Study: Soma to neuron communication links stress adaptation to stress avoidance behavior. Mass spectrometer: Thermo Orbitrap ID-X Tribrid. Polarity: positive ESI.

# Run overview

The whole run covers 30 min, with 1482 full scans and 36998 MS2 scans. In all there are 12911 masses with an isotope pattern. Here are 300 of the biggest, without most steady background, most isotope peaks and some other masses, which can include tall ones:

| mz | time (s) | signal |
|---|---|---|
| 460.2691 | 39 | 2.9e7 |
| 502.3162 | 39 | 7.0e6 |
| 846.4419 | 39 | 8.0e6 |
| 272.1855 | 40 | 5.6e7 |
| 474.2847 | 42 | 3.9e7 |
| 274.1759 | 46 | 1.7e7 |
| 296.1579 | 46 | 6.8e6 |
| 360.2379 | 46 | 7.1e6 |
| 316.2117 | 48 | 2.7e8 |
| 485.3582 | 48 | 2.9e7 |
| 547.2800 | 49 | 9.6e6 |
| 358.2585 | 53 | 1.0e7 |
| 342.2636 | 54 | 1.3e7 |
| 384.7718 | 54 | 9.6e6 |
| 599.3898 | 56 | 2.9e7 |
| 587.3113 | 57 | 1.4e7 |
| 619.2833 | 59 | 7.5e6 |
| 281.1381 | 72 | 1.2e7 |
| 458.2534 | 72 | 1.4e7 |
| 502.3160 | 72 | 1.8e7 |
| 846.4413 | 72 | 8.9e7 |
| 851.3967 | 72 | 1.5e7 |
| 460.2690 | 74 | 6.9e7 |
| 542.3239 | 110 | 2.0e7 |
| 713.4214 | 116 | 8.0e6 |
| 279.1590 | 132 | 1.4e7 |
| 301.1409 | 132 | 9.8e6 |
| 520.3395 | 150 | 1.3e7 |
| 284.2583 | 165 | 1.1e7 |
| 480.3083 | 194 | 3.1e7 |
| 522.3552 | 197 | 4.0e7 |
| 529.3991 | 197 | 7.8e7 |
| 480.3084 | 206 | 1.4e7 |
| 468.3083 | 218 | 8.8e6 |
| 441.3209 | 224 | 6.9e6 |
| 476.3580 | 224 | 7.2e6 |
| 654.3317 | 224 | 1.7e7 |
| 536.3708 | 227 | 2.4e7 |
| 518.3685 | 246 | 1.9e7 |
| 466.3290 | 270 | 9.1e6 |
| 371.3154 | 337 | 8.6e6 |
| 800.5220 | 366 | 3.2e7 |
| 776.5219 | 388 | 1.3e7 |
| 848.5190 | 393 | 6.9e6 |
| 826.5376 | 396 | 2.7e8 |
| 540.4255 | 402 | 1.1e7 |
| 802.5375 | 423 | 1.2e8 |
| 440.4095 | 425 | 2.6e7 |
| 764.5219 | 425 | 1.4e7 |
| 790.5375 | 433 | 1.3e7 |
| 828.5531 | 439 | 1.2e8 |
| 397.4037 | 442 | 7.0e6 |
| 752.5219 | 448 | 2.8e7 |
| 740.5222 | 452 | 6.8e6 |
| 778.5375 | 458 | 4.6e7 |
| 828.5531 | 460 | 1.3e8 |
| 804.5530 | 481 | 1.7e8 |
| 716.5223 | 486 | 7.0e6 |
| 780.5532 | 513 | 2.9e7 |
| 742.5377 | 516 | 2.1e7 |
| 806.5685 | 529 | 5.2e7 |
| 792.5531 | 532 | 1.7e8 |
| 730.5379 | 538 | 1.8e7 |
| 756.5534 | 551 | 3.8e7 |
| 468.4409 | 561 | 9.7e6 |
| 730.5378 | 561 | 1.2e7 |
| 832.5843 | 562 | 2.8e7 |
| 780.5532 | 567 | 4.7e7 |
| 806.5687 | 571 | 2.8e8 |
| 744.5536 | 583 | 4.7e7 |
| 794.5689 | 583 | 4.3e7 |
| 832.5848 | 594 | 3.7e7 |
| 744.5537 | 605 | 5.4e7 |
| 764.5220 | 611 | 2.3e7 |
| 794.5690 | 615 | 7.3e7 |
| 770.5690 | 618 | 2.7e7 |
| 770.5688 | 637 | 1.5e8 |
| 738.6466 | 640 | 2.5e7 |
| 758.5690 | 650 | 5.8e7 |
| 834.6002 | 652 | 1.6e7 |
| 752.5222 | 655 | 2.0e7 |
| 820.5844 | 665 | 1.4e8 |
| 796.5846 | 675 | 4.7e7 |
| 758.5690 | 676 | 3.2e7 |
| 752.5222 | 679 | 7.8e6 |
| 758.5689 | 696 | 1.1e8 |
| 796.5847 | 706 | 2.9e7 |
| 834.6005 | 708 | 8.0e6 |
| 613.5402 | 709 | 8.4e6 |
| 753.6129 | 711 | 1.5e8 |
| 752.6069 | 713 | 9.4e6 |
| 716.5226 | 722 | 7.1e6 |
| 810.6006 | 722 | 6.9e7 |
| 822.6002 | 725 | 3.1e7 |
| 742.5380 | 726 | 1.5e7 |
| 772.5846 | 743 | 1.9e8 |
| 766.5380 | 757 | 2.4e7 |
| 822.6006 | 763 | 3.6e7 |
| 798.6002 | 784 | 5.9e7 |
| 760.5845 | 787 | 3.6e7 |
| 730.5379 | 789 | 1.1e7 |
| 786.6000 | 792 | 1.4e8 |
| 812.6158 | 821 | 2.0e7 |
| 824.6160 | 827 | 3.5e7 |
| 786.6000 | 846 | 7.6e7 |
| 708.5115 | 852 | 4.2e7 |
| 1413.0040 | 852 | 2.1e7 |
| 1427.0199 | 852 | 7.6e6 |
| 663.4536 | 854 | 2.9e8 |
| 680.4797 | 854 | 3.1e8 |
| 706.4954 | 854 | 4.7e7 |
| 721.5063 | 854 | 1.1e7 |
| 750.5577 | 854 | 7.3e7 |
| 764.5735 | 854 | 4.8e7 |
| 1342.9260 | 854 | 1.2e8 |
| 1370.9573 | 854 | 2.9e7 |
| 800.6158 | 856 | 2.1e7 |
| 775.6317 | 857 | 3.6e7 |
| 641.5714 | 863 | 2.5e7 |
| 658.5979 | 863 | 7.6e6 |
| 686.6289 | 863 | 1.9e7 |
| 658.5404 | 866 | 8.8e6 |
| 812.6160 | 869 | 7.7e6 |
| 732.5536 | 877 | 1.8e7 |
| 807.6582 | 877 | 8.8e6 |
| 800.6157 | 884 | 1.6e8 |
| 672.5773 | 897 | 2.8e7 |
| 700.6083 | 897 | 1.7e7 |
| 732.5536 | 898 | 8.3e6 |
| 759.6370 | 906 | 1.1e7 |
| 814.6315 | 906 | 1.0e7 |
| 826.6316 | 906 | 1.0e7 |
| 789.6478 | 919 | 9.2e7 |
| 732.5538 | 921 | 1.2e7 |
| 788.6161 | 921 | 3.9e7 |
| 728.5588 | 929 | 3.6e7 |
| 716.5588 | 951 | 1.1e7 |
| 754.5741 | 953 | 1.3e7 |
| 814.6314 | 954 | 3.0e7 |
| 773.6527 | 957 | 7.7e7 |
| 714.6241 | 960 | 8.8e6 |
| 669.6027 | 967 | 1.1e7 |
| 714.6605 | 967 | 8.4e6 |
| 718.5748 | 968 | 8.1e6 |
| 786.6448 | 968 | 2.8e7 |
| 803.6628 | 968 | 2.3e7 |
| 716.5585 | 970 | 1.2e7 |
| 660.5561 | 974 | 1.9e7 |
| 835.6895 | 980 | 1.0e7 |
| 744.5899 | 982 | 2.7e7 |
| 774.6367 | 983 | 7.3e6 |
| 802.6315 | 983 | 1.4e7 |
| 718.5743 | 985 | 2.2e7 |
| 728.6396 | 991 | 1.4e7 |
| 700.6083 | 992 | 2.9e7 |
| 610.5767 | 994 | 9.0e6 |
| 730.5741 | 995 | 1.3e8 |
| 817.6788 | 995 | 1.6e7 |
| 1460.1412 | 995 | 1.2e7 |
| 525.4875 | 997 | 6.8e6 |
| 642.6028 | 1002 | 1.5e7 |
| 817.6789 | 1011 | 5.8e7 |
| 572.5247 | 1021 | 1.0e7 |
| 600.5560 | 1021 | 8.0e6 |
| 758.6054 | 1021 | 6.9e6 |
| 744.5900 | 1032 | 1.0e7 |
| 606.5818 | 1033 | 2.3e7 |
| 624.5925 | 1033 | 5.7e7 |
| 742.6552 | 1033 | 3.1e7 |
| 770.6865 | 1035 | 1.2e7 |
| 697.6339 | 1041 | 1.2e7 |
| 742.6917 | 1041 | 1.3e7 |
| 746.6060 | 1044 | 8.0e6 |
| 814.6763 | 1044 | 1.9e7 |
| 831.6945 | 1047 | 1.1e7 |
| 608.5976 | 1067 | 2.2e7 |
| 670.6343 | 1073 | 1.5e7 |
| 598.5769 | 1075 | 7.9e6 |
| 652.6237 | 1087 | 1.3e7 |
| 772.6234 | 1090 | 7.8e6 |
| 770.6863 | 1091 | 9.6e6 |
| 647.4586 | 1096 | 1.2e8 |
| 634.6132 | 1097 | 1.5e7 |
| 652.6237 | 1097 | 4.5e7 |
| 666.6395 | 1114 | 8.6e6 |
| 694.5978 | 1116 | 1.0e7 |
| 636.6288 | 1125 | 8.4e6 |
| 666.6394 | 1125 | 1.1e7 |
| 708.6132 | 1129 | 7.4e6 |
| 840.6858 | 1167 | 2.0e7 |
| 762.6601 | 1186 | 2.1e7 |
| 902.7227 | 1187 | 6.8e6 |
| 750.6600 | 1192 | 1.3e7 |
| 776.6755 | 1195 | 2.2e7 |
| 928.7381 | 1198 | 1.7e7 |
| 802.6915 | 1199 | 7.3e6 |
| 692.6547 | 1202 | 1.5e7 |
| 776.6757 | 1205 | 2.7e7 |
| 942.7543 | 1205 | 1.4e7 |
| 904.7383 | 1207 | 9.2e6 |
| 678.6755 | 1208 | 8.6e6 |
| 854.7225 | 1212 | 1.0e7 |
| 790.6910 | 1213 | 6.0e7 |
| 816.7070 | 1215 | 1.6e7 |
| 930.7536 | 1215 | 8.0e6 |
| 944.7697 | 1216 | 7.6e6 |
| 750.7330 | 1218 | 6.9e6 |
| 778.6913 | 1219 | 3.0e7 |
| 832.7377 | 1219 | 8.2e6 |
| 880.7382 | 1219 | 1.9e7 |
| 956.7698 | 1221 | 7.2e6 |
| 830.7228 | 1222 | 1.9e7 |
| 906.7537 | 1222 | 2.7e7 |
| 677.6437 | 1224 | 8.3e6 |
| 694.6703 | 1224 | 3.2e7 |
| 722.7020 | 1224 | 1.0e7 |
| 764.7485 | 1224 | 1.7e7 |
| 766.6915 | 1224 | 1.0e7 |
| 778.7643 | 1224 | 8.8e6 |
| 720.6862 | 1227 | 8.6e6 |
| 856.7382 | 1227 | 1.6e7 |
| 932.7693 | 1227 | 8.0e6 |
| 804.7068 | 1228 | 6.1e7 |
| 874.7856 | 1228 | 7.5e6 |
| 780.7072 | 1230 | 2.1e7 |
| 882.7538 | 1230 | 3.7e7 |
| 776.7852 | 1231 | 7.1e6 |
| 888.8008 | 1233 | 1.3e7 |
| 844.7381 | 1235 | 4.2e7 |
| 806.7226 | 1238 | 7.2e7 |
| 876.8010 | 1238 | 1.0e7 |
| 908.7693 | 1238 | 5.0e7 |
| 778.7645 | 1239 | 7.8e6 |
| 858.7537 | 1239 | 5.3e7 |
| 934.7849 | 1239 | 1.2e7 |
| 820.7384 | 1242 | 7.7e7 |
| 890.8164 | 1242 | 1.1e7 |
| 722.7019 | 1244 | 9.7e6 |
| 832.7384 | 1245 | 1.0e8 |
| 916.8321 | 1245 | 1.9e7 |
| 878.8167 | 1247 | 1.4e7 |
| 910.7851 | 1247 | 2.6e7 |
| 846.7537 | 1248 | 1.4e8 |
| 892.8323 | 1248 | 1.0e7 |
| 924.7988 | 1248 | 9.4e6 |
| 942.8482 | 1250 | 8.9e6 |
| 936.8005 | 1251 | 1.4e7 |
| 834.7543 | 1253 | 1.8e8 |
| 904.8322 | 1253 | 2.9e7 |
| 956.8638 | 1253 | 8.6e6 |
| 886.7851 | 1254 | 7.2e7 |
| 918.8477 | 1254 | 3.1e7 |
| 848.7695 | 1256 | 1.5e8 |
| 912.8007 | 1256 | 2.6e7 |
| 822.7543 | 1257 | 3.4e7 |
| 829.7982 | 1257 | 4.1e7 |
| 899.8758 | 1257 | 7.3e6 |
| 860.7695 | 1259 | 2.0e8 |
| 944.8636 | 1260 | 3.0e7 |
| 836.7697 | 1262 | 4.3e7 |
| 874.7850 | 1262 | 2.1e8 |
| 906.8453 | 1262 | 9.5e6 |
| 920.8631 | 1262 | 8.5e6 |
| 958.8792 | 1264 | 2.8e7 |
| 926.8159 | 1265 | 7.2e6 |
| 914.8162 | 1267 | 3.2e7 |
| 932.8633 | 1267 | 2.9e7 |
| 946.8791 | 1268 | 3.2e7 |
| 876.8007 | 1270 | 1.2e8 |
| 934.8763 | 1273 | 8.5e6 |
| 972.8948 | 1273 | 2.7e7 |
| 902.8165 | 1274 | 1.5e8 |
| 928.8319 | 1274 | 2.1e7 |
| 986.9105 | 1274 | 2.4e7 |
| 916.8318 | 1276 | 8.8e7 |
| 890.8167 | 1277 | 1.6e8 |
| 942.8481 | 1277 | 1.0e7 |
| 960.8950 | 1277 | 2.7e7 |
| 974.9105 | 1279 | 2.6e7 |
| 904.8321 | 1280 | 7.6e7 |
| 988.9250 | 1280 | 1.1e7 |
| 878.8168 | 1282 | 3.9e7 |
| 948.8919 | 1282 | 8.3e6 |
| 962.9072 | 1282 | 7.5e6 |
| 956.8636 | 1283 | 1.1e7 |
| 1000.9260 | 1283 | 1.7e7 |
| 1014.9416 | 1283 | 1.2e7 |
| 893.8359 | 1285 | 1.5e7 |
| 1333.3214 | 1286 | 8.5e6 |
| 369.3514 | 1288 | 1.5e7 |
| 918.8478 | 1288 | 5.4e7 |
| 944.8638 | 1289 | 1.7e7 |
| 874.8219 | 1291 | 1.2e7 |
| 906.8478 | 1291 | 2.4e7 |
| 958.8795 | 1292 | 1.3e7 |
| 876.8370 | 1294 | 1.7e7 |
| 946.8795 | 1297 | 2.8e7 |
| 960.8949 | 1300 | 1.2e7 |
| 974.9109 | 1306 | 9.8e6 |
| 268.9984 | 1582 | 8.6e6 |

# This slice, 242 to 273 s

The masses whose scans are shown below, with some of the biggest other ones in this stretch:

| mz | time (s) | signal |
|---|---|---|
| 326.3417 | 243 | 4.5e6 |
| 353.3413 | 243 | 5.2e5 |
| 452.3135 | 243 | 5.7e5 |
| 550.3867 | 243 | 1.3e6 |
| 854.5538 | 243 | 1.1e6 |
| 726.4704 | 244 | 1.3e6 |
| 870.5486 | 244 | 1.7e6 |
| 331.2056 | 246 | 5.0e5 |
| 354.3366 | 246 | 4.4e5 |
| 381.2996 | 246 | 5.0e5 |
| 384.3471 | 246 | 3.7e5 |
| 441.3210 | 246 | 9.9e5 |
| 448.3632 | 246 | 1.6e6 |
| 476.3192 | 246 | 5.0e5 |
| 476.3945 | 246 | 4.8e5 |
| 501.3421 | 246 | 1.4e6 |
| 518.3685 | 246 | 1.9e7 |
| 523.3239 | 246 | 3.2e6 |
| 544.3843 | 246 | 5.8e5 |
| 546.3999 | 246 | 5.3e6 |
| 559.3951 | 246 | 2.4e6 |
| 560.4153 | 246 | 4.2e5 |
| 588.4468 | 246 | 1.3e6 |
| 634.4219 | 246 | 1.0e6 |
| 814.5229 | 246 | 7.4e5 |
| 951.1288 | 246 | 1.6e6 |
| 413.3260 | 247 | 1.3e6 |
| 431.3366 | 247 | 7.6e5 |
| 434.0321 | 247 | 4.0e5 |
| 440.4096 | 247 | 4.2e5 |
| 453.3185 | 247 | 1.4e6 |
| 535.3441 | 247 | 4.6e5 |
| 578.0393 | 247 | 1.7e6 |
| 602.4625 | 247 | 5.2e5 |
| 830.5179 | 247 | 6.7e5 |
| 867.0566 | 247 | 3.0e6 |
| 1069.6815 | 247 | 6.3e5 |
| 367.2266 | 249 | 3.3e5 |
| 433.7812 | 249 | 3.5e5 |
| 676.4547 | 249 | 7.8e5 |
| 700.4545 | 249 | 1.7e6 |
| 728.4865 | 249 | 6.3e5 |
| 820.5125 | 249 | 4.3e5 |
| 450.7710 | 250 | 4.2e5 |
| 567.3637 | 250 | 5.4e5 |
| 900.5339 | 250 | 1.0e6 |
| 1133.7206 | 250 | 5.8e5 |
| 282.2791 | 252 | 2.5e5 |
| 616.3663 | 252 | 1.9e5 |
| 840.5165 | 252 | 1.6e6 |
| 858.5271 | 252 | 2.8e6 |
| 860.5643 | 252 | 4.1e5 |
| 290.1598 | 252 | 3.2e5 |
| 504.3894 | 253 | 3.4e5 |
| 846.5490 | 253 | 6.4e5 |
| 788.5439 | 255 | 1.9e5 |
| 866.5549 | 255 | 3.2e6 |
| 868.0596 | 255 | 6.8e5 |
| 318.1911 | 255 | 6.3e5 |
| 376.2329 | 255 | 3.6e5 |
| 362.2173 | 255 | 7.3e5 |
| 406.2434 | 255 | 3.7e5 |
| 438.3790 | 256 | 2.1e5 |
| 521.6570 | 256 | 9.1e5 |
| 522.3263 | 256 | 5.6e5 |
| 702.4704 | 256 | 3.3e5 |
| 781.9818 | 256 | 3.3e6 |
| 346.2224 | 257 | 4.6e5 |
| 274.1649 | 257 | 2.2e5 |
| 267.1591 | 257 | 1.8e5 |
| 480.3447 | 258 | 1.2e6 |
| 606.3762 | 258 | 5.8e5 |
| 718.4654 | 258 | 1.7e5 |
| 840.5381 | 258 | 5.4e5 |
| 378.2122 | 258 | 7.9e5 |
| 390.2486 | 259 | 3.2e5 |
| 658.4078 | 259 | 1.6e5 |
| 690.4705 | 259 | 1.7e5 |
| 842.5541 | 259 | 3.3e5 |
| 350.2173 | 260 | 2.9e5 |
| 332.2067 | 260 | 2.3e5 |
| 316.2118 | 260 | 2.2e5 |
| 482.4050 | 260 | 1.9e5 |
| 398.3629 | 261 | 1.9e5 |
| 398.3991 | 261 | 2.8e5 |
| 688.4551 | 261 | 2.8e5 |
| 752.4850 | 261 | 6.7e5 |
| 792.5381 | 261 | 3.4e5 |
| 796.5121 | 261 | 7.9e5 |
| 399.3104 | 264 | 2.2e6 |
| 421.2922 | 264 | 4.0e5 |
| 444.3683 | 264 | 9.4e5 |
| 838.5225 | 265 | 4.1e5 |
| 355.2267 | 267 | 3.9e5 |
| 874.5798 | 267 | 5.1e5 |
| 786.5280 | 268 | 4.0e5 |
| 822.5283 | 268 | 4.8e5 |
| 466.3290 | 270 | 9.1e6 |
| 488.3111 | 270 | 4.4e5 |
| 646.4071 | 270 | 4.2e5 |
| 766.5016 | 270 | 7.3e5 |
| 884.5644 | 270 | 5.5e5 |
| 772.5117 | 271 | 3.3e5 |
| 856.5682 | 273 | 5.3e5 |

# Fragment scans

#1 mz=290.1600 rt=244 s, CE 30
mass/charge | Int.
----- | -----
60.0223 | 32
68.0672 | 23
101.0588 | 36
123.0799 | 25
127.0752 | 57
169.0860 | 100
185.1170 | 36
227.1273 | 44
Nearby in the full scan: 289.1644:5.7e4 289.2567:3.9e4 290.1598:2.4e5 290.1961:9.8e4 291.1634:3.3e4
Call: C13H24NO6+; most likely C13H20O6 as [M+NH4]+. No structure assigned.
Peak assignments: 227.1273 C12H19O4+ loss of CH5NO2; 185.1170 C10H17O3+; 169.0860 C9H13O3+; 127.0752 C7H11O2+; 123.0799 C8H11O+; 101.0588 C5H9O2+

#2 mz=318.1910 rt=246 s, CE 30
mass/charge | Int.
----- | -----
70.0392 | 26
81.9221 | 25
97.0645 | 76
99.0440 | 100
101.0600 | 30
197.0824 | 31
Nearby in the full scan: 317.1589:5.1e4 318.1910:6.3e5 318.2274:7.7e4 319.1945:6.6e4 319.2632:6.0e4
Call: Best ion formula, uncertain: C15H28NO6+.
Peak assignments: 101.0600 C5H9O2+; 99.0440 C5H7O2+; 97.0645 C6H9O+

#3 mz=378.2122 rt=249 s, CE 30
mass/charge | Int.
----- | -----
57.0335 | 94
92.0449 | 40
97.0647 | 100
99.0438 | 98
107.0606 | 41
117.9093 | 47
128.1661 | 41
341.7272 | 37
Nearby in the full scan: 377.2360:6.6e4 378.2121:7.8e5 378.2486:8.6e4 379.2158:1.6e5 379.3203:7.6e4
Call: C17H32NO8+; most likely C17H28O8 as [M+NH4]+. No structure assigned. This scan alone may not settle the call.
Peak assignments: 99.0438 C5H7O2+; 97.0647 C6H9O+; 57.0335 C3H5O+
Possible structures for C17H28O8 [M+NH4]+ (probability): C(OCC(COCC1CO1)(COCC1CO1)COCC1CO1)C1CO1, p=34%; CCC(=O)OCC(COC(=O)CC)(COC(=O)CC)COC(=O)CC, p=5%; something else, p=61%

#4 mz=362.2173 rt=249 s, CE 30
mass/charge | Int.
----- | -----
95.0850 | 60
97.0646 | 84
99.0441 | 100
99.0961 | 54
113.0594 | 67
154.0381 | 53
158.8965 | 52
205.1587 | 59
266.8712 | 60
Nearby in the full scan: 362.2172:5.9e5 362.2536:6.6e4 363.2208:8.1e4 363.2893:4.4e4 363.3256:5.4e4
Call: Composition C17H32NO7+; not identified further. This scan alone may not settle the call.
Peak assignments: 205.1587 C14H21O+; 113.0594 C6H9O2+; 99.0441 C5H7O2+; 97.0646 C6H9O+; 95.0850 C7H11+
Possible structures for C17H28O7 [M+NH4]+ (probability): [6-oxo-6-(2-prop-2-enoyloxyethoxy)hexyl] 6-hydroxyhexanoate, C=CC(=O)OCCOC(=O)CCCCCOC(=O)CCCCCO, p=24%; Monic acid A, CC(=CC(=O)O)CC1OCC(CC2OC2C(C)C(C)O)C(O)C1O, p=5%; something else, p=71%

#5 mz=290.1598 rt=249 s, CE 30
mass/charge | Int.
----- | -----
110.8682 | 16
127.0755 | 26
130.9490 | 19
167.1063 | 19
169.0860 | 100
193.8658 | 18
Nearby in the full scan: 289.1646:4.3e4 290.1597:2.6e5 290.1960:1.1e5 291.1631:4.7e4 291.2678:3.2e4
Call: Best ion formula, uncertain: C13H24NO6+.
Peak assignments: 169.0860 C9H13O3+; 167.1063 C10H15O2+; 127.0755 C7H11O2+
Possible structures for C13H23NO6 [M+H]+ (probability): diethyl 2-[(2S)-4-methyl-1-nitropentan-2-yl]propanedioate, CCOC(=O)C(C(=O)OCC)C(CC(C)C)C[N+](=O)[O-], p=22%; something else, p=78%

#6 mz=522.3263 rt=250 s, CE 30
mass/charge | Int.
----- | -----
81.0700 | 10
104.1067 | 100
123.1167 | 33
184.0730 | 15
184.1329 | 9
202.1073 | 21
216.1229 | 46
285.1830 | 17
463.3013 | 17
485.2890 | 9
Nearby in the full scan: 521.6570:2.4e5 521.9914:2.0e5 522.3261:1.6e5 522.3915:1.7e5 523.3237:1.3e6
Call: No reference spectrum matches. No confident formula. By mass alone: 123.1167 C9H15+, 104.1067 C5H14NO+, 81.0700 C6H9+. Possible markers: 104.1067 (choline). The spectrum may be mixed.

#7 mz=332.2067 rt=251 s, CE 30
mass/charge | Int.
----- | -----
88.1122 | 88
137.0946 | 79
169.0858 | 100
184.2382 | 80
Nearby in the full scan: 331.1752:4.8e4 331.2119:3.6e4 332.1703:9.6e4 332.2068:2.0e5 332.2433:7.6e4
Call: Best ion formula, uncertain: C16H30NO6+. This scan alone may not settle the call.
Peak assignments: 169.0858 C9H13O3+; 88.1122 C5H14N+

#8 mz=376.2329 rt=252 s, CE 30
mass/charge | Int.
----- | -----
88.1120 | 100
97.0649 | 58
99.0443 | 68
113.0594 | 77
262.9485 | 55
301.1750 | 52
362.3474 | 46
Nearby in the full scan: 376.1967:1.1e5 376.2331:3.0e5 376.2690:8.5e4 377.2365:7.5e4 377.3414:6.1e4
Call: Best ion formula, uncertain: C18H34NO7+. This scan alone may not settle the call.
Peak assignments: 113.0594 C6H9O2+; 99.0443 C5H7O2+; 97.0649 C6H9O+; 88.1120 C5H14N+

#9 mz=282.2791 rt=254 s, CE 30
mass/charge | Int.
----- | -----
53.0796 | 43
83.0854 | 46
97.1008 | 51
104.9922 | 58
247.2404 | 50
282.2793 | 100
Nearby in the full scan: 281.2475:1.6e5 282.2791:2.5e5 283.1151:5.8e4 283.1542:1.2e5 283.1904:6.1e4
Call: Composition C18H36NO+; not identified further.

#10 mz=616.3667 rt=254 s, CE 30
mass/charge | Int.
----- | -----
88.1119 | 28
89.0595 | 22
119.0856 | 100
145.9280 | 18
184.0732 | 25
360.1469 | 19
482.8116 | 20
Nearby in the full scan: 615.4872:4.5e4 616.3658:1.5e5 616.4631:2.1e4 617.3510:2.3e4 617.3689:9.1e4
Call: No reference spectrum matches. No confident formula. By mass alone: 119.0856 C9H11+, 89.0595 C4H9O2+, 88.1119 C5H14N+. Possible markers: 89.0595 (polyethylene glycol unit).

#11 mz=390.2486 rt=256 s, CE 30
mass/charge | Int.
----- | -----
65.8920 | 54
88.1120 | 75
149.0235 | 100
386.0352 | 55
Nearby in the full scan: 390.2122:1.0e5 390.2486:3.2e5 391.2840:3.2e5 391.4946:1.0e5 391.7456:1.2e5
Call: Best ion formula, uncertain: C19H36NO7+. This scan alone may not settle the call.
Peak assignments: 149.0235 C8H5O3+; 88.1120 C5H14N+

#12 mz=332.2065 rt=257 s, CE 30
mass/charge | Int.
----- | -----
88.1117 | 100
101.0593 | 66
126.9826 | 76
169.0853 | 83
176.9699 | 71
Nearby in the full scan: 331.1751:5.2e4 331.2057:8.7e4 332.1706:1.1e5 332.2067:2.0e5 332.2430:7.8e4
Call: Best ion formula, uncertain: C16H30NO6+. This scan alone may not settle the call. The spectrum may be mixed.
Peak assignments: 169.0853 C9H13O3+; 101.0593 C5H9O2+; 88.1117 C5H14N+

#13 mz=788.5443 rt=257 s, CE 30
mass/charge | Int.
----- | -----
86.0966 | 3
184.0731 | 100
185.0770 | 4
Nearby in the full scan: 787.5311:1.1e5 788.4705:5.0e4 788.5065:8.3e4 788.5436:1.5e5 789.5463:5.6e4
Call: Likely the lipid PS 36:2 (C42H78NO10P, [M+H]+).
Peak assignments: 184.0731 C5H15NO4P+

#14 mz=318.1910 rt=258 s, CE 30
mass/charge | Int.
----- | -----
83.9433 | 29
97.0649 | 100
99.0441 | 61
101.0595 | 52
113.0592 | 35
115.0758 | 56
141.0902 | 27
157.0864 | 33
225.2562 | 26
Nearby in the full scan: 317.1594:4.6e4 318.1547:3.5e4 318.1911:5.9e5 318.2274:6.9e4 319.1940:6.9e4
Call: C15H28NO6+; most likely C15H24O6 as [M+NH4]+. No structure assigned.
Peak assignments: 157.0864 C8H13O3+; 141.0902 C8H13O2+; 115.0758 C6H11O2+; 113.0592 C6H9O2+; 101.0595 C5H9O2+; 99.0441 C5H7O2+; 97.0649 C6H9O+

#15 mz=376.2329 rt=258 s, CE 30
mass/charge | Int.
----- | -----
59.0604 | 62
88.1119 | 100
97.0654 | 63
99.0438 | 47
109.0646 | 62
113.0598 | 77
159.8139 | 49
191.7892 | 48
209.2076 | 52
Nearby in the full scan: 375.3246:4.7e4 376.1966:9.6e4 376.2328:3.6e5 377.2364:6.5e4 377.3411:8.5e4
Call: Best ion formula, uncertain: C18H34NO7+. This scan alone may not settle the call.
Peak assignments: 113.0598 C6H9O2+; 109.0646 C7H9O+; 99.0438 C5H7O2+; 97.0654 C6H9O+; 88.1119 C5H14N+

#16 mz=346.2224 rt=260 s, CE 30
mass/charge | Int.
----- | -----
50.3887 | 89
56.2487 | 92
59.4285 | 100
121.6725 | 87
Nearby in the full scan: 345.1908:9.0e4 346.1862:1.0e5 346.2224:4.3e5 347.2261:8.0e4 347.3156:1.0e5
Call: Composition C17H32NO6+; not identified further. This scan alone may not settle the call. Some main peaks are unassigned, so the spectrum may be mixed.

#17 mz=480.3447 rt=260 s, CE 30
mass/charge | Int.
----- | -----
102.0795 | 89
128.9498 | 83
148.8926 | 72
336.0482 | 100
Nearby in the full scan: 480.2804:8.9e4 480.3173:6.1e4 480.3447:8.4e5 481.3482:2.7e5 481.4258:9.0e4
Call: Composition C24H51NO6P+; not identified further. This scan alone may not settle the call. Some main peaks are unassigned, so the spectrum may be mixed.

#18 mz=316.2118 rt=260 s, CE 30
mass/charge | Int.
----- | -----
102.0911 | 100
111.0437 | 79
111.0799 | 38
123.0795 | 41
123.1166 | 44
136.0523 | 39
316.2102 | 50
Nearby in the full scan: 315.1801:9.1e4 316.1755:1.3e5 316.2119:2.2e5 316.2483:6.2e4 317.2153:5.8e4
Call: Best ion formula, uncertain: C16H30NO5+.
Peak assignments: 316.2102 precursor; 136.0523 C8H8O2+•; 123.1166 C9H15+; 123.0795 C8H11O+; 111.0799 C7H11O+; 111.0437 C6H7O2+; 102.0911 C5H12NO+

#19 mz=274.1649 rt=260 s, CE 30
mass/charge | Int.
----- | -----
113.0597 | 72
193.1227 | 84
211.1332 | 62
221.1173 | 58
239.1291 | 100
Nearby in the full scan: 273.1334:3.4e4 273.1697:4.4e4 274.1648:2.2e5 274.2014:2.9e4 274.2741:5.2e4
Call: Best ion formula, uncertain: C13H24NO5+. This scan alone may not settle the call.
Peak assignments: 221.1173 C13H17O3+ loss of 2 H2O + NH3; 211.1332 C12H19O3+ loss of CH5NO2; 193.1227 C12H17O2+; 113.0597 C6H9O2+

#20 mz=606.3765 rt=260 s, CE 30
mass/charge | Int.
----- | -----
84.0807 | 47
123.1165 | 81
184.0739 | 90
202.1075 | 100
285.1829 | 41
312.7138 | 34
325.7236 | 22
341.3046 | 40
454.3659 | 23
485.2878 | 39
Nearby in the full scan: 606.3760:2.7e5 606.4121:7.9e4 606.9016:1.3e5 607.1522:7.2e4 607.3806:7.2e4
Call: Best ion formula, uncertain: C30H57NO9P+. The spectrum may be mixed.
Peak assignments: 485.2878 C22H46O9P+; 454.3659 C23H53NO5P+; 341.3046 C21H41O3+; 285.1829 C12H30O5P+; 202.1075 C9H16NO4+; 184.0739 C5H15NO4P+; 123.1165 C9H15+; 84.0807 C5H10N+

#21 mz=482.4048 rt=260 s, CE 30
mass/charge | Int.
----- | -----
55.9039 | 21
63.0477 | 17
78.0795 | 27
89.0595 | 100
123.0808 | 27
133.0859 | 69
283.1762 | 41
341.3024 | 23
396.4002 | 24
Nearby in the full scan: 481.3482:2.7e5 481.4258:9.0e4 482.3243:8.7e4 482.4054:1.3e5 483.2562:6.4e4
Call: C25H56NO7+; most likely C25H52O7 as [M+NH4]+. No structure assigned. This scan alone may not settle the call. The spectrum may be mixed.
Peak assignments: 123.0808 C8H11O+
Possible structures for C25H52O7 [M+NH4]+ (probability): CCCCCCCCCCCCCOCCOCCOCCOCCOCCOCCO, p=25%; CCCCCCCCCCCC(C)OCCOCCOCCOCCOCCOCCO (in silico), p=5%; something else, p=70%

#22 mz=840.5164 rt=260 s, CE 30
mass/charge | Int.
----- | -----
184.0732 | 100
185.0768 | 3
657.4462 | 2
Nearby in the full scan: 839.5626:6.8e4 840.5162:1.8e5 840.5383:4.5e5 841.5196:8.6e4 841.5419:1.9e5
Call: Best ion formula, uncertain: C46H76NNaO9P+. This ion alone may not settle the call. The spectrum may be mixed.

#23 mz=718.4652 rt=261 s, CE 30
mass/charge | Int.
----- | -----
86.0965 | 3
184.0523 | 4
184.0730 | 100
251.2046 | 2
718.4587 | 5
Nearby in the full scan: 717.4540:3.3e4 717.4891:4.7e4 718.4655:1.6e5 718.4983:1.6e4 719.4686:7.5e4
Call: Best ion formula, uncertain: C37H69NO10P+. This ion alone may not settle the call.
Peak assignments: 718.4587 precursor; 184.0730 C5H15NO4P+

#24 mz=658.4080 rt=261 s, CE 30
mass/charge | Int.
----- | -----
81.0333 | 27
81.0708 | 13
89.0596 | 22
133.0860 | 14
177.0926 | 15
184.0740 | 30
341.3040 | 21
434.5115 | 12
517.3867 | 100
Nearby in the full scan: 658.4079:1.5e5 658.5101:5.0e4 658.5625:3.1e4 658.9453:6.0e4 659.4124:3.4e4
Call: Best ion formula, uncertain: C34H61NO9P+. The spectrum may be mixed.
Peak assignments: 517.3867 C32H53O5+; 341.3040 C21H41O3+; 81.0333 C5H5O+

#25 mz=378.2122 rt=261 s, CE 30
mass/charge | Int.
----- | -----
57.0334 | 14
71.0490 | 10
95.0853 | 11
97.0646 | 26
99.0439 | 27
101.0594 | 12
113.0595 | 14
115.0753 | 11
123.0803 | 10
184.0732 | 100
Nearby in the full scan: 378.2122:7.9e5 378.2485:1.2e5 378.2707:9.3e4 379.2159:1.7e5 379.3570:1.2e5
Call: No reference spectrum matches. No confident formula. By mass alone: 123.0803 C8H11O+, 115.0753 C6H11O2+, 113.0595 C6H9O2+, 101.0594 C5H9O2+, 99.0439 C5H7O2+, 97.0646 C6H9O+, 95.0853 C7H11+, 71.0490 C4H7O+, 57.0334 C3H5O+.

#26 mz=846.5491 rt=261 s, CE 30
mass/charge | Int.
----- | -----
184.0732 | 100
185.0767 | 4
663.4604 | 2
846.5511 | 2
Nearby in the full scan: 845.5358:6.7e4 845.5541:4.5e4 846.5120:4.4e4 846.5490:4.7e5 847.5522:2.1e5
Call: Best ion formula, uncertain: C44H81NO12P+.
Peak assignments: 846.5511 precursor; 184.0732 C5H15NO4P+

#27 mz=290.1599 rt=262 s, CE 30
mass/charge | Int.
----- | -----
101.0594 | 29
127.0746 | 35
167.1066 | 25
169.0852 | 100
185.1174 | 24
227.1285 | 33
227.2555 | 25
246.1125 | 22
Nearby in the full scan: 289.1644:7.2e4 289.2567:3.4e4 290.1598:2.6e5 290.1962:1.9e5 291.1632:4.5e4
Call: C13H24NO6+; most likely C13H20O6 as [M+NH4]+. No structure assigned.
Peak assignments: 185.1174 C10H17O3+; 169.0852 C9H13O3+; 167.1066 C10H15O2+; 127.0746 C7H11O2+; 101.0594 C5H9O2+

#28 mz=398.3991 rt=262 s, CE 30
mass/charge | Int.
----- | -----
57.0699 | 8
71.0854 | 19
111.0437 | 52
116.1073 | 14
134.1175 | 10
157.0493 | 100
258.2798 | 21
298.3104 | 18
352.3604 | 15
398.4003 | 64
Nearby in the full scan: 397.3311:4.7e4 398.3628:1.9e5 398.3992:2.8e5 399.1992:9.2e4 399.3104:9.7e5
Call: Best ion formula, uncertain: C25H52NO2+. The spectrum may be mixed.

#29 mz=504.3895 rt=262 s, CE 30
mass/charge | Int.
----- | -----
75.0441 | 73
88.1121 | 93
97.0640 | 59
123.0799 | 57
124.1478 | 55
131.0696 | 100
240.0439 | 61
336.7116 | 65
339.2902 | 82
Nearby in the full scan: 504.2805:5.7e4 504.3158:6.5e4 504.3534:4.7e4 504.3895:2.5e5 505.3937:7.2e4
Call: Composition C27H54NO7+; not identified further. This scan alone may not settle the call.
Peak assignments: 131.0696 C6H11O3+; 123.0799 C8H11O+; 97.0640 C6H9O+; 75.0441 C3H7O2+

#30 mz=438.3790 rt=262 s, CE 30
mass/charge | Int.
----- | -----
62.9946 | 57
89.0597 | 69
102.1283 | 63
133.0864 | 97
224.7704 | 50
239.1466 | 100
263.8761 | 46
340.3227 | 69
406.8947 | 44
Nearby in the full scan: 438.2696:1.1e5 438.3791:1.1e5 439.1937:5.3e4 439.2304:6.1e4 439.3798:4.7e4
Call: Composition C23H52NO6+; not identified further. This scan alone may not settle the call. The spectrum may be mixed.

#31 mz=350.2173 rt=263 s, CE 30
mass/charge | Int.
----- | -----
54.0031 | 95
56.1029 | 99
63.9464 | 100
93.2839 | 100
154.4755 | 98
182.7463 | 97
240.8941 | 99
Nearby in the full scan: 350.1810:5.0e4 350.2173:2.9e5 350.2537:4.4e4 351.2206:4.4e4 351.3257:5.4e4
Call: Best ion formula, uncertain: C16H32NO7+. This ion alone may not settle the call. Some main peaks are unassigned, so the spectrum may be mixed.

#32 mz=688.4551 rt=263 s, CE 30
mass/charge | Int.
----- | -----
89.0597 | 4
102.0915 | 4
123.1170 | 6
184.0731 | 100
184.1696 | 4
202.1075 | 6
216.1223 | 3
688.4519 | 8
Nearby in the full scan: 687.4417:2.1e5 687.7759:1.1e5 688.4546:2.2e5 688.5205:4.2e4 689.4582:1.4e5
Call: Best ion formula, uncertain: C36H67NO9P+. The spectrum may be mixed.
Peak assignments: 688.4519 precursor; 202.1075 C9H16NO4+; 184.1696 C11H22NO+; 184.0731 C5H15NO4P+; 123.1170 C9H15+

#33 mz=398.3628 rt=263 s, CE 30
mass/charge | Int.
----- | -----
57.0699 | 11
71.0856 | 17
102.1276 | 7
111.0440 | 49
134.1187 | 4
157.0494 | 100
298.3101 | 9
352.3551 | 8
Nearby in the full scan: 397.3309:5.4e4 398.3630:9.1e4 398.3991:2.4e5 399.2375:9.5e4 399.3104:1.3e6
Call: Best ion formula, uncertain: C24H48NO3+. Some main peaks are unassigned, so the spectrum may be mixed. The spectrum may be mixed.

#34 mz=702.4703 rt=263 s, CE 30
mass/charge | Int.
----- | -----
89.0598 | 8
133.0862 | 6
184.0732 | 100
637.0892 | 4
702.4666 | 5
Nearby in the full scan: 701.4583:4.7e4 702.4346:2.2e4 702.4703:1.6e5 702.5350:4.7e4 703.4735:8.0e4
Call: Tentatively the lipid PS O-31:3 (C37H68NO9P, [M+H]+). This scan alone may not settle the call.
Peak assignments: 702.4666 precursor; 184.0732 C5H15NO4P+

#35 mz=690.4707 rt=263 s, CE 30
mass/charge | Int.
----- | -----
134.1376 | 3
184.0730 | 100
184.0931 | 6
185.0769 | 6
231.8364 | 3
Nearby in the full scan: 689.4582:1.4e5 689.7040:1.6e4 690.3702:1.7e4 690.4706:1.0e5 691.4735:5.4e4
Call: Likely the lipid PS 30:0 (C36H70NO10P, [M+H-H2O]+).
Peak assignments: 184.0730 C5H15NO4P+

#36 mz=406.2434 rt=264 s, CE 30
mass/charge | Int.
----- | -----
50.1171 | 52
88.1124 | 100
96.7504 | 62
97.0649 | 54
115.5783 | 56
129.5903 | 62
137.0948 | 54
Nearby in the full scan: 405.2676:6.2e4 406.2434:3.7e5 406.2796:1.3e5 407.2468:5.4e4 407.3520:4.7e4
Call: Best ion formula, uncertain: C19H36NO8+. This scan alone may not settle the call. Some main peaks are unassigned, so the spectrum may be mixed.

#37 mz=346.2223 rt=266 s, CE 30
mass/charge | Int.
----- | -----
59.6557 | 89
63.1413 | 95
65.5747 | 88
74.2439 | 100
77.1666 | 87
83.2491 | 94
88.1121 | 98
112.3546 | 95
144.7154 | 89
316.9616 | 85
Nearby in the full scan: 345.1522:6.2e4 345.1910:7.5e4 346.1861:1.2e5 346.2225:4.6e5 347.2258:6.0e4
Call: Composition C17H32NO6+; not identified further. This scan alone may not settle the call. Some main peaks are unassigned, so the spectrum may be mixed.

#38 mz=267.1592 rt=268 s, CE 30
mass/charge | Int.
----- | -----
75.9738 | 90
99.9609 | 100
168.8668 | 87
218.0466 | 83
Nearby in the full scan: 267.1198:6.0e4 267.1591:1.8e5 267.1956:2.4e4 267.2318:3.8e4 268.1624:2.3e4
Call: Best ion formula, uncertain: C15H23O4+. This scan alone may not settle the call. Some main peaks are unassigned, so the spectrum may be mixed.

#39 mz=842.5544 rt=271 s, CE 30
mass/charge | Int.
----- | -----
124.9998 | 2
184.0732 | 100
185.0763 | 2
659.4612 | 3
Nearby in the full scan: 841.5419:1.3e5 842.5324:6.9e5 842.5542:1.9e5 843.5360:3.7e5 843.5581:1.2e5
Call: Best ion formula, uncertain: C45H81NO11P+. The spectrum may be mixed.
Peak assignments: 184.0732 C5H15NO4P+

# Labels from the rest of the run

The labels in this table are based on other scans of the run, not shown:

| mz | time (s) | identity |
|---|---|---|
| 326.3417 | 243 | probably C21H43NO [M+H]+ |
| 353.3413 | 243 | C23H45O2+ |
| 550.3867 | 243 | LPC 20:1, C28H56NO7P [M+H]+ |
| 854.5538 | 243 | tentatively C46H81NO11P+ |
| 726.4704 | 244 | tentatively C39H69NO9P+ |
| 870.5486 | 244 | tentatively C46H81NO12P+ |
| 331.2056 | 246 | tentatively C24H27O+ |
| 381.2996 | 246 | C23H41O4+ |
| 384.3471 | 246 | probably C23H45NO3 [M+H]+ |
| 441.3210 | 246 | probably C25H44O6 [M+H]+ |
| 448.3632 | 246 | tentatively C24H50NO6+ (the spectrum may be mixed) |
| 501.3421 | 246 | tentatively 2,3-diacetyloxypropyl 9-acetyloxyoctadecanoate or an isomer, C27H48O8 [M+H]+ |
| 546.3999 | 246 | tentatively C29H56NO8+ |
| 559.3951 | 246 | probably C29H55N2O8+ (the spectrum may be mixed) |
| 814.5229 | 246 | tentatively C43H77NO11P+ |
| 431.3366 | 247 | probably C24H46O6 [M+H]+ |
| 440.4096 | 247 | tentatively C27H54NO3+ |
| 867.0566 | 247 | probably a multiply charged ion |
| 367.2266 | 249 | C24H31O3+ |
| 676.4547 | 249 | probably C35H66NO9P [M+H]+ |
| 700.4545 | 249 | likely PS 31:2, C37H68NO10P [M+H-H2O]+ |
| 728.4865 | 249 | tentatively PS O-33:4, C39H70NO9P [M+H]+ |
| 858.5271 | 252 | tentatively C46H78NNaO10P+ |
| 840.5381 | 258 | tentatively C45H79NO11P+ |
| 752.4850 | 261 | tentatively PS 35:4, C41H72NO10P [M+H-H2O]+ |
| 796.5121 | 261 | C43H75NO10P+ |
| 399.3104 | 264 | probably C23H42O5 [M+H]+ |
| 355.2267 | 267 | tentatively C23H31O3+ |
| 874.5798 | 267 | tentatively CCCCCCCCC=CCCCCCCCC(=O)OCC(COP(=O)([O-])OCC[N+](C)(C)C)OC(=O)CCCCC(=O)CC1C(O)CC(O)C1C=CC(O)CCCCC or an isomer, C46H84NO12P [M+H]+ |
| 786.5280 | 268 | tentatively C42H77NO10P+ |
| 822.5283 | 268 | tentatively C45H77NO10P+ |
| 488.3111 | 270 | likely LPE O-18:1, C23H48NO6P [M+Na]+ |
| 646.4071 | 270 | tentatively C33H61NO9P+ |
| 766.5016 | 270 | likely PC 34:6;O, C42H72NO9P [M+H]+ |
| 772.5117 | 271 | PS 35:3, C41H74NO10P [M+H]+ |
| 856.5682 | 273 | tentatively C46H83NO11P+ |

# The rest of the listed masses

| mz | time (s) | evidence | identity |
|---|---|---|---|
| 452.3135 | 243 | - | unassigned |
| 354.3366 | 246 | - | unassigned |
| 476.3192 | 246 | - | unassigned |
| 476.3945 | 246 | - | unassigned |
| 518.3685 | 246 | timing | probably [M+NH4]+ of the molecule that gives 501.3421 (C27H48O8) |
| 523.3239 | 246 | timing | probably [M+Na]+ of the molecule that gives 501.3421 (C27H48O8) |
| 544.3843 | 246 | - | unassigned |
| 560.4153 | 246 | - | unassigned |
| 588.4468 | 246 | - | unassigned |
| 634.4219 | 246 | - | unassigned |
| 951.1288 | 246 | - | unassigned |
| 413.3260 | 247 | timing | probably [M+H-H2O]+ of the molecule that gives 431.3366 (C24H46O6) |
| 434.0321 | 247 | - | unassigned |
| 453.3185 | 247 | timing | probably [M+Na]+ of the molecule that gives 431.3366 (C24H46O6) |
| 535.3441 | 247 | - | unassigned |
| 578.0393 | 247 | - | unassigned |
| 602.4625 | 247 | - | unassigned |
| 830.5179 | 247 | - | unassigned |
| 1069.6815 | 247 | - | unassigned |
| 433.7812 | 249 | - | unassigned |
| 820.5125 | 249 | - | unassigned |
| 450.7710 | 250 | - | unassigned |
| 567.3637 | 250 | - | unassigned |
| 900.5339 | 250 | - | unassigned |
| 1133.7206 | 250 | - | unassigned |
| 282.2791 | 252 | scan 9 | probably C18H36NO+ |
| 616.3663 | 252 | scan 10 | unassigned |
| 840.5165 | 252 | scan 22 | tentatively C46H76NNaO9P+ (the spectrum may be mixed) |
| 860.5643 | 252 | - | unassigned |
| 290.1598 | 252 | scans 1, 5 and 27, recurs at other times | probably C13H20O6 [M+NH4]+ (perhaps background, or a peak's tail) |
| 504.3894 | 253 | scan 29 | probably C27H54NO7+ |
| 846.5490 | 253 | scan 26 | tentatively C44H81NO12P+ |
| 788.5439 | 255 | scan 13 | likely PS 36:2, C42H78NO10P [M+H]+ |
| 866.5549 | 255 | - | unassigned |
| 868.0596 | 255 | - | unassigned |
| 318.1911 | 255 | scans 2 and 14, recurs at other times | probably C15H24O6 [M+NH4]+ (perhaps background, or a peak's tail) |
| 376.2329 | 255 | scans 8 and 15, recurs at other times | tentatively C18H34NO7+ (perhaps background, or a peak's tail) |
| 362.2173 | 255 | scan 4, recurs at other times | probably C17H32NO7+ (perhaps background, or a peak's tail) |
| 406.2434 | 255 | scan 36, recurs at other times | tentatively C19H36NO8+ (the spectrum may be mixed) (perhaps background, or a peak's tail) |
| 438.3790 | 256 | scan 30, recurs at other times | probably C23H52NO6+ (the spectrum may be mixed) (perhaps background, or a peak's tail) |
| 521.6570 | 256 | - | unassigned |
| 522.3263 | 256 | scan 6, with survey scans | probably an isotope peak of 521.6570 |
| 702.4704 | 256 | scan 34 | tentatively PS O-31:3, C37H68NO9P [M+H]+ |
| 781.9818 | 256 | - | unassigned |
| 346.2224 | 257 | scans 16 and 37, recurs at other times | probably C17H32NO6+ (the spectrum may be mixed) (perhaps background, or a peak's tail) |
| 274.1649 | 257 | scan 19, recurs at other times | tentatively C13H24NO5+ (perhaps background, or a peak's tail) |
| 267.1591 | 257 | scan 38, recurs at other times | tentatively C15H23O4+ (the spectrum may be mixed) (perhaps background, or a peak's tail) |
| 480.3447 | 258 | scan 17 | probably C24H51NO6P+ (the spectrum may be mixed) |
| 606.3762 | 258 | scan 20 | tentatively C30H57NO9P+ (the spectrum may be mixed) |
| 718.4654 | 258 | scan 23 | tentatively C37H69NO10P+ |
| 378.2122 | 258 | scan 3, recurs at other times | probably C17H28O8 [M+NH4]+ (perhaps background, or a peak's tail) |
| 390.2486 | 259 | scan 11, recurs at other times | tentatively C19H36NO7+ (perhaps background, or a peak's tail) |
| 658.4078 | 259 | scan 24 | tentatively C34H61NO9P+ (the spectrum may be mixed) |
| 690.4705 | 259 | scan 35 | likely PS 30:0, C36H70NO10P [M+H-H2O]+ |
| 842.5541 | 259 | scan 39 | tentatively C45H81NO11P+ (the spectrum may be mixed) |
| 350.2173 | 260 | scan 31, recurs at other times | tentatively C16H32NO7+ (the spectrum may be mixed) (perhaps background, or a peak's tail) |
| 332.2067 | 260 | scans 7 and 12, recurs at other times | tentatively C16H30NO6+ (perhaps background, or a peak's tail) |
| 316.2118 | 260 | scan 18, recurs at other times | tentatively C16H30NO5+ (perhaps background, or a peak's tail) |
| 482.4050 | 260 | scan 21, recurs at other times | probably C25H52O7 [M+NH4]+ (the spectrum may be mixed) (perhaps background, or a peak's tail) |
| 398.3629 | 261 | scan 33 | tentatively C24H48NO3+ (the spectrum may be mixed) |
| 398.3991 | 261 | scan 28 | tentatively C25H52NO2+ (the spectrum may be mixed) |
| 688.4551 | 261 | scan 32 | tentatively C36H67NO9P+ (the spectrum may be mixed) |
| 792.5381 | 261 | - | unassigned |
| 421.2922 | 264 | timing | probably [M+Na]+ of the molecule that gives 399.3104 (C23H42O5) |
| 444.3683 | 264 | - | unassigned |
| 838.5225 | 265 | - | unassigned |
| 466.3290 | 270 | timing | probably [M+H]+ of the molecule that gives 488.3111 (likely LPE O-18:1) |
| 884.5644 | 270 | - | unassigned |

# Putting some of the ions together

- At 246 s, 3 masses probably come from one molecule, tentatively 2,3-diacetyloxypropyl 9-acetyloxyoctadecanoate or an isomer (C27H48O8): 501.3421 [M+H]+, 523.3239 [M+Na]+ and 518.3685 [M+NH4]+.
- At 247 s, 3 masses probably come from one molecule, C24H46O6: 431.3366 [M+H]+, 453.3185 [M+Na]+ and 413.3260 [M+H-H2O]+.
- At 264 s, 2 masses probably come from one molecule, C23H42O5: 399.3104 [M+H]+ and 421.2922 [M+Na]+.
- At 270 s, 2 masses probably come from one molecule, likely LPE O-18:1 (C23H48NO6P): 488.3111 [M+Na]+ and 466.3290 [M+H]+.